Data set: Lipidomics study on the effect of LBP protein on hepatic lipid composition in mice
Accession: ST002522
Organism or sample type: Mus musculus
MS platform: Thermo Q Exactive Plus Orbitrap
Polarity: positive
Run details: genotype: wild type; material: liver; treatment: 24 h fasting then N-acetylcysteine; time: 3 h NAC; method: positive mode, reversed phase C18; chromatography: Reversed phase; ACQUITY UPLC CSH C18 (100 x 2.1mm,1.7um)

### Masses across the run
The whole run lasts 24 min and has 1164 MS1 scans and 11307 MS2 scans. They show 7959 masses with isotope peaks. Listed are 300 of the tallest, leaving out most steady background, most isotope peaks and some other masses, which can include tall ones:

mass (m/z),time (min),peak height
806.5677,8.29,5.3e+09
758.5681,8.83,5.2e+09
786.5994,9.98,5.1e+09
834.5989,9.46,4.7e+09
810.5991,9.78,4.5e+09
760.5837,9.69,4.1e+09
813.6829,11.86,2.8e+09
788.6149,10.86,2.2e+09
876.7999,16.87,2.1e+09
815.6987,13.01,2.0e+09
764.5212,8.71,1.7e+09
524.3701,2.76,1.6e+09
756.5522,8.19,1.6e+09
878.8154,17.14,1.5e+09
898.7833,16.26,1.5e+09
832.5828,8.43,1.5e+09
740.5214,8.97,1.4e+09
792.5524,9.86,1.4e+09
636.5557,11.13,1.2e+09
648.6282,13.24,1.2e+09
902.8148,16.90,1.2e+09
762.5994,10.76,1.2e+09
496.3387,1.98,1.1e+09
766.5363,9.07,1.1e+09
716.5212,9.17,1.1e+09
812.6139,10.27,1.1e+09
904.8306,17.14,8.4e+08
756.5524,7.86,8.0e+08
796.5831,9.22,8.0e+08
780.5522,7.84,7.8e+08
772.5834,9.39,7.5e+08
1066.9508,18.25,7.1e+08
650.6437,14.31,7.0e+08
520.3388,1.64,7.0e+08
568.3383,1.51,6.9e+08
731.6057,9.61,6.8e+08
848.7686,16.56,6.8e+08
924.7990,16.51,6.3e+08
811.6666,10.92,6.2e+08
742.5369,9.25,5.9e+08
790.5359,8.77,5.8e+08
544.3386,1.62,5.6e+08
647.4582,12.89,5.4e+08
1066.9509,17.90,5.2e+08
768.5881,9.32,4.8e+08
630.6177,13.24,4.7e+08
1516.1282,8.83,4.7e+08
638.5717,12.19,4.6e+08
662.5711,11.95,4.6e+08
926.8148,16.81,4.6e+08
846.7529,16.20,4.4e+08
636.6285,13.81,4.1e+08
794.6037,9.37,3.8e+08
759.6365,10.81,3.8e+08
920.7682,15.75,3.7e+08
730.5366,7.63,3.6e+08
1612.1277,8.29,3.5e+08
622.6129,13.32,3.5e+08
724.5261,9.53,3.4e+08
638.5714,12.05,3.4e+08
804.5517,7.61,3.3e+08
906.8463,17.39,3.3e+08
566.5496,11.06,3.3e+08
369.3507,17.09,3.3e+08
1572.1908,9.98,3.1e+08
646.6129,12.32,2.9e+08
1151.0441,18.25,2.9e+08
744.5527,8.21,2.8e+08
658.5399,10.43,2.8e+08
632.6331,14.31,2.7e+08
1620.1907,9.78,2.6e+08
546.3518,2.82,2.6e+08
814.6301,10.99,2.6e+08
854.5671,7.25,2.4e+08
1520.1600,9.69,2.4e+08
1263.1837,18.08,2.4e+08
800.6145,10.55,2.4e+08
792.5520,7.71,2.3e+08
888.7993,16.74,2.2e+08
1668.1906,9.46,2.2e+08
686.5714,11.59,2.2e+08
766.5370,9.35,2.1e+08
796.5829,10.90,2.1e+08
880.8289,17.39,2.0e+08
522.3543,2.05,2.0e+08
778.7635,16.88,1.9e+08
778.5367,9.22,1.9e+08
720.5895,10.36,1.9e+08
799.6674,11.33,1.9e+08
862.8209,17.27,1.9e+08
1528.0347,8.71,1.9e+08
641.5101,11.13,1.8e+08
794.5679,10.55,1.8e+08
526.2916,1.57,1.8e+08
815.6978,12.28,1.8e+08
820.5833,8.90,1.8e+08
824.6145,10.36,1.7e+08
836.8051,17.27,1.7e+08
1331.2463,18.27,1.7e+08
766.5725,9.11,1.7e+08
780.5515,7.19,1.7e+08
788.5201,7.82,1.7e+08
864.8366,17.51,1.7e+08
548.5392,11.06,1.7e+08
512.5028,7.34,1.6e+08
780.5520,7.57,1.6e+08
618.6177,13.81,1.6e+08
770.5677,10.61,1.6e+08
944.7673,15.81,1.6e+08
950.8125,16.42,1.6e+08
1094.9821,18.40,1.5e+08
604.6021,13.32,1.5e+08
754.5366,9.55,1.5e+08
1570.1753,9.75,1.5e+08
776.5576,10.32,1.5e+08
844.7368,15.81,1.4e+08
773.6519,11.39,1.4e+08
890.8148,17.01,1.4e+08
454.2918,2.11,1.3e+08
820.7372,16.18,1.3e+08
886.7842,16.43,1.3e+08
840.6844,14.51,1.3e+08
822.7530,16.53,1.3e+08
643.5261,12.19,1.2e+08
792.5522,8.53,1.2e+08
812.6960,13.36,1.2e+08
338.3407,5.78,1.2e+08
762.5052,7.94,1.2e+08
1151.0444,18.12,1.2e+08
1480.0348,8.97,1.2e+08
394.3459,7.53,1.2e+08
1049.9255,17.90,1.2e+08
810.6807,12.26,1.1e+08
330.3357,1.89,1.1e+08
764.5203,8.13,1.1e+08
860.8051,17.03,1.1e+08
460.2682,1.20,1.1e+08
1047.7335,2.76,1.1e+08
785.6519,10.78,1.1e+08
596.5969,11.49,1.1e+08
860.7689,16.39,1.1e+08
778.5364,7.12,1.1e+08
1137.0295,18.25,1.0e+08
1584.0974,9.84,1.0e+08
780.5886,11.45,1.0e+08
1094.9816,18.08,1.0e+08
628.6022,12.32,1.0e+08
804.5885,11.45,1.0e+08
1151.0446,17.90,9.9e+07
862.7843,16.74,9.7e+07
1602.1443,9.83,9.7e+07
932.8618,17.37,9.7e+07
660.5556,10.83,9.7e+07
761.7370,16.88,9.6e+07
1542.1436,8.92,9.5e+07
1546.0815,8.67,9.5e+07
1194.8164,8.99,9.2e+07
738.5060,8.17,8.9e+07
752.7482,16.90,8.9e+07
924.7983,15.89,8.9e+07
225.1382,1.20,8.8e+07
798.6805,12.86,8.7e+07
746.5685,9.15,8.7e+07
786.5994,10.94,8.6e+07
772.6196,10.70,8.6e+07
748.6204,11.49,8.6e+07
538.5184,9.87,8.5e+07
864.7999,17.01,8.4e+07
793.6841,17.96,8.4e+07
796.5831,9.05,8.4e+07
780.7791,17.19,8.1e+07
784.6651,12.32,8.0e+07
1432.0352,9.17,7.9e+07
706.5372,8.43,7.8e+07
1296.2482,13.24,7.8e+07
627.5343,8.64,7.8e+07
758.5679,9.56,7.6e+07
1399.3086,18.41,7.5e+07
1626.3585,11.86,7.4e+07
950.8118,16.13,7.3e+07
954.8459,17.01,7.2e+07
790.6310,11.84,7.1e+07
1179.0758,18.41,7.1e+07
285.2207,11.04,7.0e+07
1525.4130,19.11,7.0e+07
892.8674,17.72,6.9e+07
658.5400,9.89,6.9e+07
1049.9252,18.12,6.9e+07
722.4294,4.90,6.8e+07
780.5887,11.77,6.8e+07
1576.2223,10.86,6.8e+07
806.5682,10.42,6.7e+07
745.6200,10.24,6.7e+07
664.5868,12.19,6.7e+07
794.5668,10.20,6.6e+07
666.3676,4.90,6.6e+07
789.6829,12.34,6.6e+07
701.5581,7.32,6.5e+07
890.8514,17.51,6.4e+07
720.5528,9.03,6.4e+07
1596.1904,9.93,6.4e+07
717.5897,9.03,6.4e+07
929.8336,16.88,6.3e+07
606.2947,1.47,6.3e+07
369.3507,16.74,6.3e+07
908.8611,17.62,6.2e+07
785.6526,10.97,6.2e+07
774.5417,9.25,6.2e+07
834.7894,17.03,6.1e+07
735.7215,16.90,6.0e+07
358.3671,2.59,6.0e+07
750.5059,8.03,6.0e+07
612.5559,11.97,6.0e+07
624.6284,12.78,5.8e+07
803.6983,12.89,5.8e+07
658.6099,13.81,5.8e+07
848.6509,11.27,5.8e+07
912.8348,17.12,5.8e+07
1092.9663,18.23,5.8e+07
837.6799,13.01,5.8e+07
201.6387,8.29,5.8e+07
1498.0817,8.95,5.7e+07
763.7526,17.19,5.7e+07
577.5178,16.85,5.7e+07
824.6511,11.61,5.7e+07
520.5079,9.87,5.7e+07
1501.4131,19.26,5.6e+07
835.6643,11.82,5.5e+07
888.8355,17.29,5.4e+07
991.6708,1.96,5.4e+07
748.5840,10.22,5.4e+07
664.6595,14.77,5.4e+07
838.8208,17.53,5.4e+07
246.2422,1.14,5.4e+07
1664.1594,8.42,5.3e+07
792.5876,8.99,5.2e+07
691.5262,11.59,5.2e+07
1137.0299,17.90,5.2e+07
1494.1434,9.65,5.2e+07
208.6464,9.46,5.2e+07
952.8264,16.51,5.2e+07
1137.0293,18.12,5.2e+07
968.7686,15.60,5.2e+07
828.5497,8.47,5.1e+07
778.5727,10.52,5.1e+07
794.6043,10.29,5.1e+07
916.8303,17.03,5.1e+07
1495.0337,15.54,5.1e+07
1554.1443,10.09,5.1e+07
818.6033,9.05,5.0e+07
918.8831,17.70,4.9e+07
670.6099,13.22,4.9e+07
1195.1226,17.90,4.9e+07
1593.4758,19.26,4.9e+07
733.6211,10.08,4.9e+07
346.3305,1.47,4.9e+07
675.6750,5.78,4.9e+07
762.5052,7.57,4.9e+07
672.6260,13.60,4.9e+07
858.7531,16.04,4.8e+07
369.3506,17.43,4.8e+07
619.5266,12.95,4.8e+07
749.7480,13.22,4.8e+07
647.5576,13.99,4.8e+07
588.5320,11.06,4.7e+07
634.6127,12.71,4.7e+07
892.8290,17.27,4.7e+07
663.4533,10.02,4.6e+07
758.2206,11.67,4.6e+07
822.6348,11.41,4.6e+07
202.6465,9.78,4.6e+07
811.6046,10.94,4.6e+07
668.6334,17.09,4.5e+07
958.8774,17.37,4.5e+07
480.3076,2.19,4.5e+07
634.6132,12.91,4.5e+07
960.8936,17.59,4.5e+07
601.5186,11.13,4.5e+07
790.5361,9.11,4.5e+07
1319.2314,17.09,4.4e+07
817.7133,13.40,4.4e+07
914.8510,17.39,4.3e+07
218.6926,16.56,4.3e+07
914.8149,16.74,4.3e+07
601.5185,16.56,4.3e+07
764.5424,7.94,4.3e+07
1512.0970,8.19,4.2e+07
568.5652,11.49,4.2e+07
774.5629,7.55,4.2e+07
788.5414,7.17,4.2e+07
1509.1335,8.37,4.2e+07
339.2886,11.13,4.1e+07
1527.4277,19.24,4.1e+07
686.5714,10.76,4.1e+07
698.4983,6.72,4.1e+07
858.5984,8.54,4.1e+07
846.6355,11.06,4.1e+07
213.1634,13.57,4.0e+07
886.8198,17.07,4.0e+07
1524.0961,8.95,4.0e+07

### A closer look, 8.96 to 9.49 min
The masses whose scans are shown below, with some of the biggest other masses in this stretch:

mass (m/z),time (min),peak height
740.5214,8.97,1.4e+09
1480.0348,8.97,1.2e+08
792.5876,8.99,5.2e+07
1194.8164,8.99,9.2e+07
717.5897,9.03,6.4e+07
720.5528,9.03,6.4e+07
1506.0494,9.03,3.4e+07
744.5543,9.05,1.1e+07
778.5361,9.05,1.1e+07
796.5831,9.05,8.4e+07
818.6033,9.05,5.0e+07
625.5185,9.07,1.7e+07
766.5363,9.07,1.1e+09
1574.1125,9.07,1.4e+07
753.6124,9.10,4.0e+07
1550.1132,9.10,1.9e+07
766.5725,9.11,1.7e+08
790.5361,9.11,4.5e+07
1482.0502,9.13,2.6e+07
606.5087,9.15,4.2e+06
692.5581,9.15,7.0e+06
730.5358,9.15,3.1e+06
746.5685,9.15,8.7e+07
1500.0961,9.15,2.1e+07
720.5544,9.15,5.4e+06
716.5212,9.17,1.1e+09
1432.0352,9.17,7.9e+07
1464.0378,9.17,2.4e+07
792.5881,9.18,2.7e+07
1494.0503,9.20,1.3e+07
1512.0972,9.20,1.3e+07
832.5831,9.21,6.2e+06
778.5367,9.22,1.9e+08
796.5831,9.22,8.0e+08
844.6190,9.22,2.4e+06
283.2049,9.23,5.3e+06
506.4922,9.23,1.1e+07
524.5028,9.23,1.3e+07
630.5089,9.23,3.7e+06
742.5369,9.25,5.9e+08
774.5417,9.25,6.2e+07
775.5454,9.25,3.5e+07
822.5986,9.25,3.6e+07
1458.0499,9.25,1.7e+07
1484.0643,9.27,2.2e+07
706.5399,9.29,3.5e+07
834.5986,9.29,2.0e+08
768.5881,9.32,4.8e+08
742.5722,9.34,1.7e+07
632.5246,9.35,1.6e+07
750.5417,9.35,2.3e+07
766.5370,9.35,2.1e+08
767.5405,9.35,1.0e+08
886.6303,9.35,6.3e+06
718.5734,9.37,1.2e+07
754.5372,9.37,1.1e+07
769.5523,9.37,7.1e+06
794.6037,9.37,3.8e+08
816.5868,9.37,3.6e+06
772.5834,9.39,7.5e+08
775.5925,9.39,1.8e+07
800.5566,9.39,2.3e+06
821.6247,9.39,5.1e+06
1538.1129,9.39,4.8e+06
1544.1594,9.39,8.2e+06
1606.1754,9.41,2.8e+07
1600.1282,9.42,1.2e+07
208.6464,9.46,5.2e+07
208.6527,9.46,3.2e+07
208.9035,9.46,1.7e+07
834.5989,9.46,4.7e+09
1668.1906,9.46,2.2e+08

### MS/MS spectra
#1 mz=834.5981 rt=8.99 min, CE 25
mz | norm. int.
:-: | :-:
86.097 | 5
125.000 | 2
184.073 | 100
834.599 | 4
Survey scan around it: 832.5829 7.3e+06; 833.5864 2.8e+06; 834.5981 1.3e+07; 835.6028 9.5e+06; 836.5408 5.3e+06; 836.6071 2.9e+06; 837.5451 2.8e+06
Lipid PC 40:6 (C48H84NO8P, [M+H]+); chains and positions are not fixed.
Annotated peaks: 86.097 = C5H12N+; 184.073 = C5H15NO4P+; 834.599 = C48H85NO8P+ (precursor)

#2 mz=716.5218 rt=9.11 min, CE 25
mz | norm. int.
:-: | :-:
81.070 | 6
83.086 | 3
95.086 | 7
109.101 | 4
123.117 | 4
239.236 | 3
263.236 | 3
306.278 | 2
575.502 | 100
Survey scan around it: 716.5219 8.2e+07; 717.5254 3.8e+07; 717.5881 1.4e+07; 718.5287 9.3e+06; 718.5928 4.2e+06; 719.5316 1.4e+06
PE 34:2, C39H74NO8P, [M+H]+; phosphatidylethanolamine by its class-specific fragments.
Annotated peaks: 81.070 = C6H9+; 95.086 = C7H11+; 109.101 = C8H13+; 575.502 = C37H67O4+

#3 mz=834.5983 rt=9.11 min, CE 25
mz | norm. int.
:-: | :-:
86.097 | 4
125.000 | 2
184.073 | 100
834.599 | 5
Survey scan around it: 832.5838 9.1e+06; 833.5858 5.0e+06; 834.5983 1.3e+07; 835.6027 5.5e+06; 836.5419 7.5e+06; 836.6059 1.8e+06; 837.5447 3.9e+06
Lipid PC 40:6 (C48H84NO8P, [M+H]+); chains and positions are not fixed.
Annotated peaks: 86.097 = C5H12N+; 184.073 = C5H15NO4P+; 834.599 = C48H85NO8P+ (precursor)

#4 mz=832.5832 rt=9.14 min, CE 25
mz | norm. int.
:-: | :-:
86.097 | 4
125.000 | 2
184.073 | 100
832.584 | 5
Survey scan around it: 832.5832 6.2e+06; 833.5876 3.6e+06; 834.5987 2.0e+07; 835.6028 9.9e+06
Ion C48H83NO8P+, likely [M+H]+ of C48H82NO8P; structure open.
Annotated peaks: 86.097 = C5H12N+; 184.073 = C5H15NO4P+; 832.584 = C48H83NO8P+ (precursor)

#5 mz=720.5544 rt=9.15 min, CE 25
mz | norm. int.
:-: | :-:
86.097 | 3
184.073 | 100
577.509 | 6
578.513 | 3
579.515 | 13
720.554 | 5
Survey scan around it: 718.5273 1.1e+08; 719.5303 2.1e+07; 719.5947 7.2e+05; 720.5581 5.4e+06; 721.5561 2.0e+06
Level 3: PC 31:0 | C39H78NO8P | [M+H]+. Only the total of carbons and double bonds is known.
Annotated peaks: 184.073 = C5H15NO4P+; 720.554 = C39H79NO8P+ (precursor)

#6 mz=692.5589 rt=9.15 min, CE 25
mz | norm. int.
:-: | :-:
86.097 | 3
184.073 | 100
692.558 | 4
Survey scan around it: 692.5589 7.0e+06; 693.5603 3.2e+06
Lipid PC O-30:0 (C38H78NO7P, [M+H]+); chains and positions are not fixed.
Annotated peaks: 184.073 = C5H15NO4P+; 692.558 = C38H79NO7P+ (precursor)

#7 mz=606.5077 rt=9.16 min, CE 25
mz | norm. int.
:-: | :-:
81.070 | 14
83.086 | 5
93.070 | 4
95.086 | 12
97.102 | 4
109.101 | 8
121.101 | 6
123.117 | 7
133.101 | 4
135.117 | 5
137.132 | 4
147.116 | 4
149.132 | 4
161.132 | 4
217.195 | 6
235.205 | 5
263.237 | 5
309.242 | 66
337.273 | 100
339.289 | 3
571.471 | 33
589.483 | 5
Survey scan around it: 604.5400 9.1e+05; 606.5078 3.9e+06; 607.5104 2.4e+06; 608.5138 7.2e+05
Fragments are those of a diacylglycerol. Mass fits DG 16:2_18:2, C37H64O5, as [M+NH4]+.
Annotated peaks: 81.070 = C6H9+; 83.086 = C6H11+; 95.086 = C7H11+; 97.102 = C7H13+; 109.101 = C8H13+; 121.101 = C9H13+; 123.117 = C9H15+; 133.101 = C10H13+; 135.117 = C10H15+; 147.116 = C11H15+; 217.195 = C16H25+; 235.205 = C16H27O+; 263.237 = C18H31O+; 309.242 = C19H33O3+; 571.471 = C37H63O4+ (loss of H2O + NH3); 589.483 = C37H65O5+ (loss of NH3)

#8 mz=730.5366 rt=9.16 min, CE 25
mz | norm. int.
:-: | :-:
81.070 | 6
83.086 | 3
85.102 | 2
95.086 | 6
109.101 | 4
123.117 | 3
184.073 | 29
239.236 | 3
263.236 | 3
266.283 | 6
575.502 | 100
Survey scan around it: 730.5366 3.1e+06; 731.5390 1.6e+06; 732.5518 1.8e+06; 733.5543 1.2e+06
Ion formula C40H77NO8P+; adduct and structure open.
Annotated peaks: 81.070 = C6H9+; 95.086 = C7H11+; 109.101 = C8H13+; 184.073 = C5H15NO4P+; 575.502 = C37H67O4+

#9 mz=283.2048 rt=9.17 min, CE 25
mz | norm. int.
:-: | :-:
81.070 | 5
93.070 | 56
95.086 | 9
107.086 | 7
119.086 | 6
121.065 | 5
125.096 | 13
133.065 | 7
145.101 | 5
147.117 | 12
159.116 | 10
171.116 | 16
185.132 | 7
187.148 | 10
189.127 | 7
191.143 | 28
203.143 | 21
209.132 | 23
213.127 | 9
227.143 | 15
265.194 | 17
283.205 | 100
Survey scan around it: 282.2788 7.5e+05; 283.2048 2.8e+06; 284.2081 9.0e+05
Ion formula C20H27O+; adduct and structure open.
Annotated peaks: 81.070 = C6H9+; 93.070 = C7H9+; 95.086 = C7H11+; 107.086 = C8H11+; 119.086 = C9H11+; 121.065 = C8H9O+; 125.096 = C8H13O+; 133.065 = C9H9O+; 145.101 = C11H13+; 147.117 = C11H15+; 159.116 = C12H15+; 171.116 = C13H15+; 185.132 = C14H17+ (loss of C6H10O); 187.148 = C14H19+ (loss of C6H8O); 189.127 = C13H17O+ (loss of C7H10); 191.143 = C13H19O+ (loss of C7H8); 203.143 = C14H19O+ (loss of C6H8); 209.132 = C16H17+ (loss of C4H10O); 213.127 = C15H17O+ (loss of C5H10); 227.143 = C16H19O+ (loss of C4H8); 265.194 = C20H25+ (loss of H2O); 283.205 = C20H27O+ (precursor)

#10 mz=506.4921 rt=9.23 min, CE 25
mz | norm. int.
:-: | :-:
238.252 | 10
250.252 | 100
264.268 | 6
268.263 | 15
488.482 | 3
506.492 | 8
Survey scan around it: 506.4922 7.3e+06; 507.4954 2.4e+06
Ion C33H64NO2+, likely [M+H-H2O]+ of C33H65NO3; structure open.
Annotated peaks: 238.252 = C16H32N+; 250.252 = C17H32N+; 264.268 = C18H34N+; 268.263 = C17H34NO+; 506.492 = C33H64NO2+ (precursor)

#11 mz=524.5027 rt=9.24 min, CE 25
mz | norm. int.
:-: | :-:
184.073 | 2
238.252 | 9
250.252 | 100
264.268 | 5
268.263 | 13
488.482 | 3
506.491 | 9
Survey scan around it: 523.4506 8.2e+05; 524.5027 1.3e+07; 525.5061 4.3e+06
Elutes with scan 10, and the two masses fit one molecule, C33H65NO3, as [M+H-H2O]+ there and [M+H]+ here. The ion is then C33H66NO3+.
Annotated peaks: 238.252 = C16H32N+; 250.252 = C17H32N+

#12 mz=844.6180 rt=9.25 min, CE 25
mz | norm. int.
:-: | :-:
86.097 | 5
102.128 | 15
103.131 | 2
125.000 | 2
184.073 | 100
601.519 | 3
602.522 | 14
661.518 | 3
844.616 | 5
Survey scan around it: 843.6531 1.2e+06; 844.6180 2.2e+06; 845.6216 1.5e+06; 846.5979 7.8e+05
Level 3: PC O-42:8 | C50H86NO7P | [M+H]+.
Annotated peaks: 86.097 = C5H12N+; 102.128 = C6H16N+; 184.073 = C5H15NO4P+; 844.616 = C50H87NO7P+ (precursor)

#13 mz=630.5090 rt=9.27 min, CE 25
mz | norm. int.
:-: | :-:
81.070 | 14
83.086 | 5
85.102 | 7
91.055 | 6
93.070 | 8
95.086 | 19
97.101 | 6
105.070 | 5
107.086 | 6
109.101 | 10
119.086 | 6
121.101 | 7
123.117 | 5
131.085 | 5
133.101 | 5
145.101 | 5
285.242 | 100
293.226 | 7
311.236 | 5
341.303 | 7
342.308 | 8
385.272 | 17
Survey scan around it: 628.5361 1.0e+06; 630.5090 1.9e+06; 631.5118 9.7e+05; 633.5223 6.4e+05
Level 3: DG 14:0_22:6 | C39H64O5 | [M+NH4]+.
Annotated peaks: 81.070 = C6H9+; 83.086 = C6H11+; 85.102 = C6H13+; 91.055 = C7H7+; 93.070 = C7H9+; 95.086 = C7H11+; 97.101 = C7H13+; 105.070 = C8H9+; 107.086 = C8H11+; 109.101 = C8H13+; 119.086 = C9H11+; 121.101 = C9H13+; 123.117 = C9H15+; 131.085 = C10H11+; 133.101 = C10H13+; 145.101 = C11H13+; 285.242 = C17H33O3+; 293.226 = C22H29+

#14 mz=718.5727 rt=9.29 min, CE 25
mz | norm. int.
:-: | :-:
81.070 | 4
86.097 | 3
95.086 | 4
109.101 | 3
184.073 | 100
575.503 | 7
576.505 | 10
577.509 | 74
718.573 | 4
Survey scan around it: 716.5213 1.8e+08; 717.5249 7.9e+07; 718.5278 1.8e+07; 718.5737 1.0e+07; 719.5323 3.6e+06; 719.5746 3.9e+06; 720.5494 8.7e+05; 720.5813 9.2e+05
Ion C40H81NO7P+, likely [M+H]+ of C40H80NO7P; structure open. Class: Glycerophospholipids.
Annotated peaks: 95.086 = C7H11+; 184.073 = C5H15NO4P+; 575.503 = C37H67O4+; 577.509 = C36H67NO4+•; 718.573 = C40H81NO7P+ (precursor)

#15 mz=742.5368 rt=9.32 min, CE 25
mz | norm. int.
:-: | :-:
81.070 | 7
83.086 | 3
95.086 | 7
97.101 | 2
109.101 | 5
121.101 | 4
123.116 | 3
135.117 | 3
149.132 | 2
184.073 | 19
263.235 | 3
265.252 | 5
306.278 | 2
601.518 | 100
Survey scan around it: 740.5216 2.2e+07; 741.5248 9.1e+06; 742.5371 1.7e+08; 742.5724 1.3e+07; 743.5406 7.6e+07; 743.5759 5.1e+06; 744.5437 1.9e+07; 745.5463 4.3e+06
Ion formula C41H77NO8P+; adduct and structure open.
Annotated peaks: 81.070 = C6H9+; 95.086 = C7H11+; 109.101 = C8H13+; 184.073 = C5H15NO4P+; 601.518 = C39H69O4+

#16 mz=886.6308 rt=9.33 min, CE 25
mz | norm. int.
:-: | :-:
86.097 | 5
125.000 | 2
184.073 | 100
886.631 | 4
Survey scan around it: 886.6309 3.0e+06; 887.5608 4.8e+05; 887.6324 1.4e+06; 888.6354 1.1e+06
Ion C52H89NO8P+, likely [M+H]+ of C52H88NO8P; structure open.
Annotated peaks: 86.097 = C5H12N+; 184.073 = C5H15NO4P+; 886.631 = C52H89NO8P+ (precursor)

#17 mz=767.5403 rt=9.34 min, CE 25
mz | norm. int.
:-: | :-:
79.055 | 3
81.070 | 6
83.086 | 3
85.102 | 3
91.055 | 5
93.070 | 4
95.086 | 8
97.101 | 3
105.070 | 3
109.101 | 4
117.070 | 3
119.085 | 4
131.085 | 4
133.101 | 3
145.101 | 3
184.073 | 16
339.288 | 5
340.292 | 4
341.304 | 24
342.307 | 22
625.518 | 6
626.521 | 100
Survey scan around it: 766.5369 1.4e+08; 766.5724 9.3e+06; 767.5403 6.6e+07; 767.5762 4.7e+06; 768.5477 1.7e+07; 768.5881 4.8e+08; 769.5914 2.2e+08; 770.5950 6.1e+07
Ion formula C43H77NO8P+; adduct and structure open. Class: Glycerophospholipids. What was isolated is the M+1 isotope of that ion.

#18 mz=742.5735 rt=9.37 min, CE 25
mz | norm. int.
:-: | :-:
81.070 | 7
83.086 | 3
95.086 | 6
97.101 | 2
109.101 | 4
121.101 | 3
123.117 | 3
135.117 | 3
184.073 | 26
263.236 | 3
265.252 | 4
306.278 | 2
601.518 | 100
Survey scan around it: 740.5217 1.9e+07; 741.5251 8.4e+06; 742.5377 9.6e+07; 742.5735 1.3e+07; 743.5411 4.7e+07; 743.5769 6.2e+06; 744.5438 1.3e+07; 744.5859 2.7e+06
Ion C42H81NO7P+, likely [M+H]+ of C42H80NO7P; structure open. The spectrum may be mixed.
Annotated peaks: 81.070 = C6H9+; 95.086 = C7H11+; 184.073 = C5H15NO4P+; 601.518 = C39H69O4+

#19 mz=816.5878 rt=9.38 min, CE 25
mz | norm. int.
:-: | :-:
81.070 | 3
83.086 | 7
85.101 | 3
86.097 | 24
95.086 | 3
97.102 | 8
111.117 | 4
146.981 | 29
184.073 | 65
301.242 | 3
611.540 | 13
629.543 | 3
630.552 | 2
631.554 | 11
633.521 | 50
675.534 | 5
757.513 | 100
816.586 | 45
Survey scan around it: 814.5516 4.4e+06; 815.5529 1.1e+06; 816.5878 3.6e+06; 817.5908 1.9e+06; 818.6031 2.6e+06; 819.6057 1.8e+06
Ion C46H84NNaO7P+, likely [M+Na]+ of C46H84NO7P; structure open.
Annotated peaks: 83.086 = C6H11+; 86.097 = C5H12N+; 97.102 = C7H13+; 111.117 = C8H15+; 146.981 = C2H5NaO4P+; 757.513 = C43H75NaO7P+ (loss of C3H9N); 816.586 = C46H84NNaO7P+ (precursor)

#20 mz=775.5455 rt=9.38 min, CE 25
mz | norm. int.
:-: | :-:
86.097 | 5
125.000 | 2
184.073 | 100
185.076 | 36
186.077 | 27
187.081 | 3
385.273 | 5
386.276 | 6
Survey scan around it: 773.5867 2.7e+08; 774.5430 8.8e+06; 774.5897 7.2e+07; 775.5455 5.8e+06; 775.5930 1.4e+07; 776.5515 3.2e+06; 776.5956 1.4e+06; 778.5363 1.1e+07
Ion formula C45H77NO7P+; adduct and structure open. What was isolated is the M+1 isotope of that ion. The spectrum may be mixed.

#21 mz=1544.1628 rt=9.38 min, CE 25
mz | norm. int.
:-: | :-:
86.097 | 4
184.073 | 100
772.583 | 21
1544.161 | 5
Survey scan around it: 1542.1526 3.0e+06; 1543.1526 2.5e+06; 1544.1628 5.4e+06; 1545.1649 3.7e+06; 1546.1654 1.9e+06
Ion formula probably C86H165N2O16P2+.
Annotated peaks: 184.073 = C5H15NO4P+; 1544.161 = C86H165N2O16P2+ (precursor)

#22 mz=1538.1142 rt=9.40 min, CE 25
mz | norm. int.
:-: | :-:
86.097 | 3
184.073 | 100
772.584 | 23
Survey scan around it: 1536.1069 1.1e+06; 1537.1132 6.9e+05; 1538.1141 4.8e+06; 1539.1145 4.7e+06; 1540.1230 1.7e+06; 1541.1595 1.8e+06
Lipid PC 34:2 (C42H80NO8P, [2M+Na]+); chains and positions are not fixed. Another ion of the same compound would help confirm this.

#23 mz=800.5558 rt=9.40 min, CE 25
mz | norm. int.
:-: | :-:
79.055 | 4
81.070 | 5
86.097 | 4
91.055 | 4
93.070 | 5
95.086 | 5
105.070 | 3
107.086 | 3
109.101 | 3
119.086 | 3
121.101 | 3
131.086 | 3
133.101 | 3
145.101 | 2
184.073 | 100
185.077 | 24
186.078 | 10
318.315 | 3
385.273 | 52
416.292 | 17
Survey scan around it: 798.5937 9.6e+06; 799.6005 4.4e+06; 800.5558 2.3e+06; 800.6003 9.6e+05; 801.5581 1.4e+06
Ion formula probably C47H79NO7P+.
Annotated peaks: 79.055 = C6H7+; 81.070 = C6H9+; 86.097 = C5H12N+; 91.055 = C7H7+; 93.070 = C7H9+; 95.086 = C7H11+; 184.073 = C5H15NO4P+; 416.292 = C22H43NO4P+

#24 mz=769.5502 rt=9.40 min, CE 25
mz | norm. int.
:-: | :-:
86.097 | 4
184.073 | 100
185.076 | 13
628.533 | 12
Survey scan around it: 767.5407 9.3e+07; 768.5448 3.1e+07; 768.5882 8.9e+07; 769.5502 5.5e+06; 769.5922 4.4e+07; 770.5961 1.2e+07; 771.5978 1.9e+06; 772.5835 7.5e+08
Ion formula probably C42H78N2O8P+. Class: Glycerophospholipids. The spectrum may be mixed.
Annotated peaks: 184.073 = C5H15NO4P+; 628.533 = C40H70NO4+

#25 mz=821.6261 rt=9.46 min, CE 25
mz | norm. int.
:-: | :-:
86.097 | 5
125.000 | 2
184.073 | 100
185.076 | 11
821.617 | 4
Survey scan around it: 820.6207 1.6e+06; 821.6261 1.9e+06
A weak lead: PC O-40:6, C48H86NO7P, [M+H]+. What was isolated is the M+1 isotope of that ion.

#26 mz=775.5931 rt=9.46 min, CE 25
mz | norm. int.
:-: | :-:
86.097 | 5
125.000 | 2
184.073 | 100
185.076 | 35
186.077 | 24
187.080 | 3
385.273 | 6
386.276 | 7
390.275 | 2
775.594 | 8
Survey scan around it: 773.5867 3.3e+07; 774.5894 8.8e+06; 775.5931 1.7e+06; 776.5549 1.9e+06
A weak lead: PC 34:2, C42H80NO8P, [M+NH4]+. Another ion of the same compound would help confirm this.
Annotated peaks: 86.097 = C5H12N+; 184.073 = C5H15NO4P+; 775.594 = C42H84N2O8P+ (precursor)

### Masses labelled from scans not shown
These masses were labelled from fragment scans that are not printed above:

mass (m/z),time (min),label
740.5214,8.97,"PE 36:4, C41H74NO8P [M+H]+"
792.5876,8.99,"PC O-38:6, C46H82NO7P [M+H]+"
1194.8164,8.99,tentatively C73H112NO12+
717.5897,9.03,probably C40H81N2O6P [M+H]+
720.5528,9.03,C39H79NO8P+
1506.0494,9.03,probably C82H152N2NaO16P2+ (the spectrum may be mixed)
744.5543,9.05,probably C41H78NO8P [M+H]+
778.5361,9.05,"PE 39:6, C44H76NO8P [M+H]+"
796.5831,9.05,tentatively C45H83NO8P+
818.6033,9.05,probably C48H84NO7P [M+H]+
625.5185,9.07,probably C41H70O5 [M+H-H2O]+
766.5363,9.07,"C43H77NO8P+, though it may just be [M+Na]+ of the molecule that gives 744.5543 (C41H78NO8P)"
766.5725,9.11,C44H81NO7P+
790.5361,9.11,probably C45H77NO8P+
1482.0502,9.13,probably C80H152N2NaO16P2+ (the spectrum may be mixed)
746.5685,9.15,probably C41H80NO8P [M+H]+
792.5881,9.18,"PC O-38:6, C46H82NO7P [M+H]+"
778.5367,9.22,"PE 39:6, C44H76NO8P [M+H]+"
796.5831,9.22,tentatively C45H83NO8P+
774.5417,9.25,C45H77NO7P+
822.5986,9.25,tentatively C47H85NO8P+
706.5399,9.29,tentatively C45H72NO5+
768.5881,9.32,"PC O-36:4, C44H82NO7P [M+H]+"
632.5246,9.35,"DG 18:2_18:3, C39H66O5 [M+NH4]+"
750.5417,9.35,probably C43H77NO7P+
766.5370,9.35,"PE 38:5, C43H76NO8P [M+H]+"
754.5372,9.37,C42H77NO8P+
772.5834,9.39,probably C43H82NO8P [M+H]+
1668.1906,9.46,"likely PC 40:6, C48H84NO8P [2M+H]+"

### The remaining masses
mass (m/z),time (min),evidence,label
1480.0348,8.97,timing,probably [2M+H]+ of the molecule that gives 740.5214 (PE 36:4)
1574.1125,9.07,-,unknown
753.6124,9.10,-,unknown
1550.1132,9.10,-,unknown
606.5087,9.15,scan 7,"DG 16:2_18:2, C37H64O5 [M+NH4]+"
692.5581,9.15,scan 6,"PC O-30:0, C38H78NO7P [M+H]+"
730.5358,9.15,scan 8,C40H77NO8P+
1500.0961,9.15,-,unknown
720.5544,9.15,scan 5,"PC 31:0, C39H78NO8P [M+H]+"
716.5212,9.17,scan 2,"PE 34:2, C39H74NO8P [M+H]+"
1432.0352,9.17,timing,probably [2M+H]+ of the molecule that gives 716.5212 (PE 34:2)
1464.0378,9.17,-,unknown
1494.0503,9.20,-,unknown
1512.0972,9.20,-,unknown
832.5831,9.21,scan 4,probably C48H82NO8P [M+H]+
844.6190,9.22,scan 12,"PC O-42:8, C50H86NO7P [M+H]+"
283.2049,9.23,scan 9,C20H27O+
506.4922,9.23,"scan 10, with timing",probably [M+H-H2O]+ of the molecule that gives 524.5028 (C33H65NO3)
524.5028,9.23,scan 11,probably C33H65NO3 [M+H]+
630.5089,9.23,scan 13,"DG 14:0_22:6, C39H64O5 [M+NH4]+"
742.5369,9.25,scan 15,C41H77NO8P+
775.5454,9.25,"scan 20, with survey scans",probably an isotope peak of 774.5417
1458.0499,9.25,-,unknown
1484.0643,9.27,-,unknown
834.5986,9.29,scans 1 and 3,"PC 40:6, C48H84NO8P [M+H]+"
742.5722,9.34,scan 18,probably C42H80NO7P [M+H]+ (the spectrum may be mixed)
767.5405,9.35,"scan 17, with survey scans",probably an isotope peak of 766.5370
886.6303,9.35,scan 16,probably C52H88NO8P [M+H]+
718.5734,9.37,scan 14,probably C40H80NO7P [M+H]+
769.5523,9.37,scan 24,tentatively C42H78N2O8P+ (the spectrum may be mixed)
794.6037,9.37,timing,probably [M+H]+ of the molecule that gives 816.5868 (C46H84NO7P)
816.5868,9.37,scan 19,probably C46H84NO7P [M+Na]+
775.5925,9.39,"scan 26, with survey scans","probably an isotope peak of 772.5834, and not the ion that its scan alone suggests"
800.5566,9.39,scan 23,tentatively C47H79NO7P+
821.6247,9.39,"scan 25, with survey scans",probably an isotope peak of 820.6198
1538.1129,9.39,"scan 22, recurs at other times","likely PC 34:2, C42H80NO8P [2M+Na]+ (perhaps background, or a peak's tail)"
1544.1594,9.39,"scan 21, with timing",probably [2M+H]+ of the molecule that gives 772.5834 (C43H82NO8P)
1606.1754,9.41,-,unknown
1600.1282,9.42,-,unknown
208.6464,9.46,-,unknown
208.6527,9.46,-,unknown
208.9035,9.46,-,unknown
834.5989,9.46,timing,probably [M+H]+ of the molecule that gives 1668.1906 (likely PC 40:6)

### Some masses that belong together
- At 8.97 min, 2 masses probably come from one molecule, PE 36:4 (C41H74NO8P): 740.5214 [M+H]+ and 1480.0348 [2M+H]+.
- At 9.17 min, 2 masses probably come from one molecule, PE 34:2 (C39H74NO8P): 716.5212 [M+H]+ and 1432.0352 [2M+H]+.
- At 9.23 min, 2 masses probably come from one molecule, C33H65NO3: 524.5028 [M+H]+ and 506.4922 [M+H-H2O]+.
- At 9.37 min, 2 masses probably come from one molecule, C46H84NO7P: 816.5868 [M+Na]+ and 794.6037 [M+H]+.
- At 9.39 min, 2 masses probably come from one molecule, C43H82NO8P: 772.5834 [M+H]+ and 1544.1594 [2M+H]+.
- At 9.46 min, 2 masses probably come from one molecule, likely PC 40:6 (C48H84NO8P): 1668.1906 [2M+H]+ and 834.5989 [M+H]+.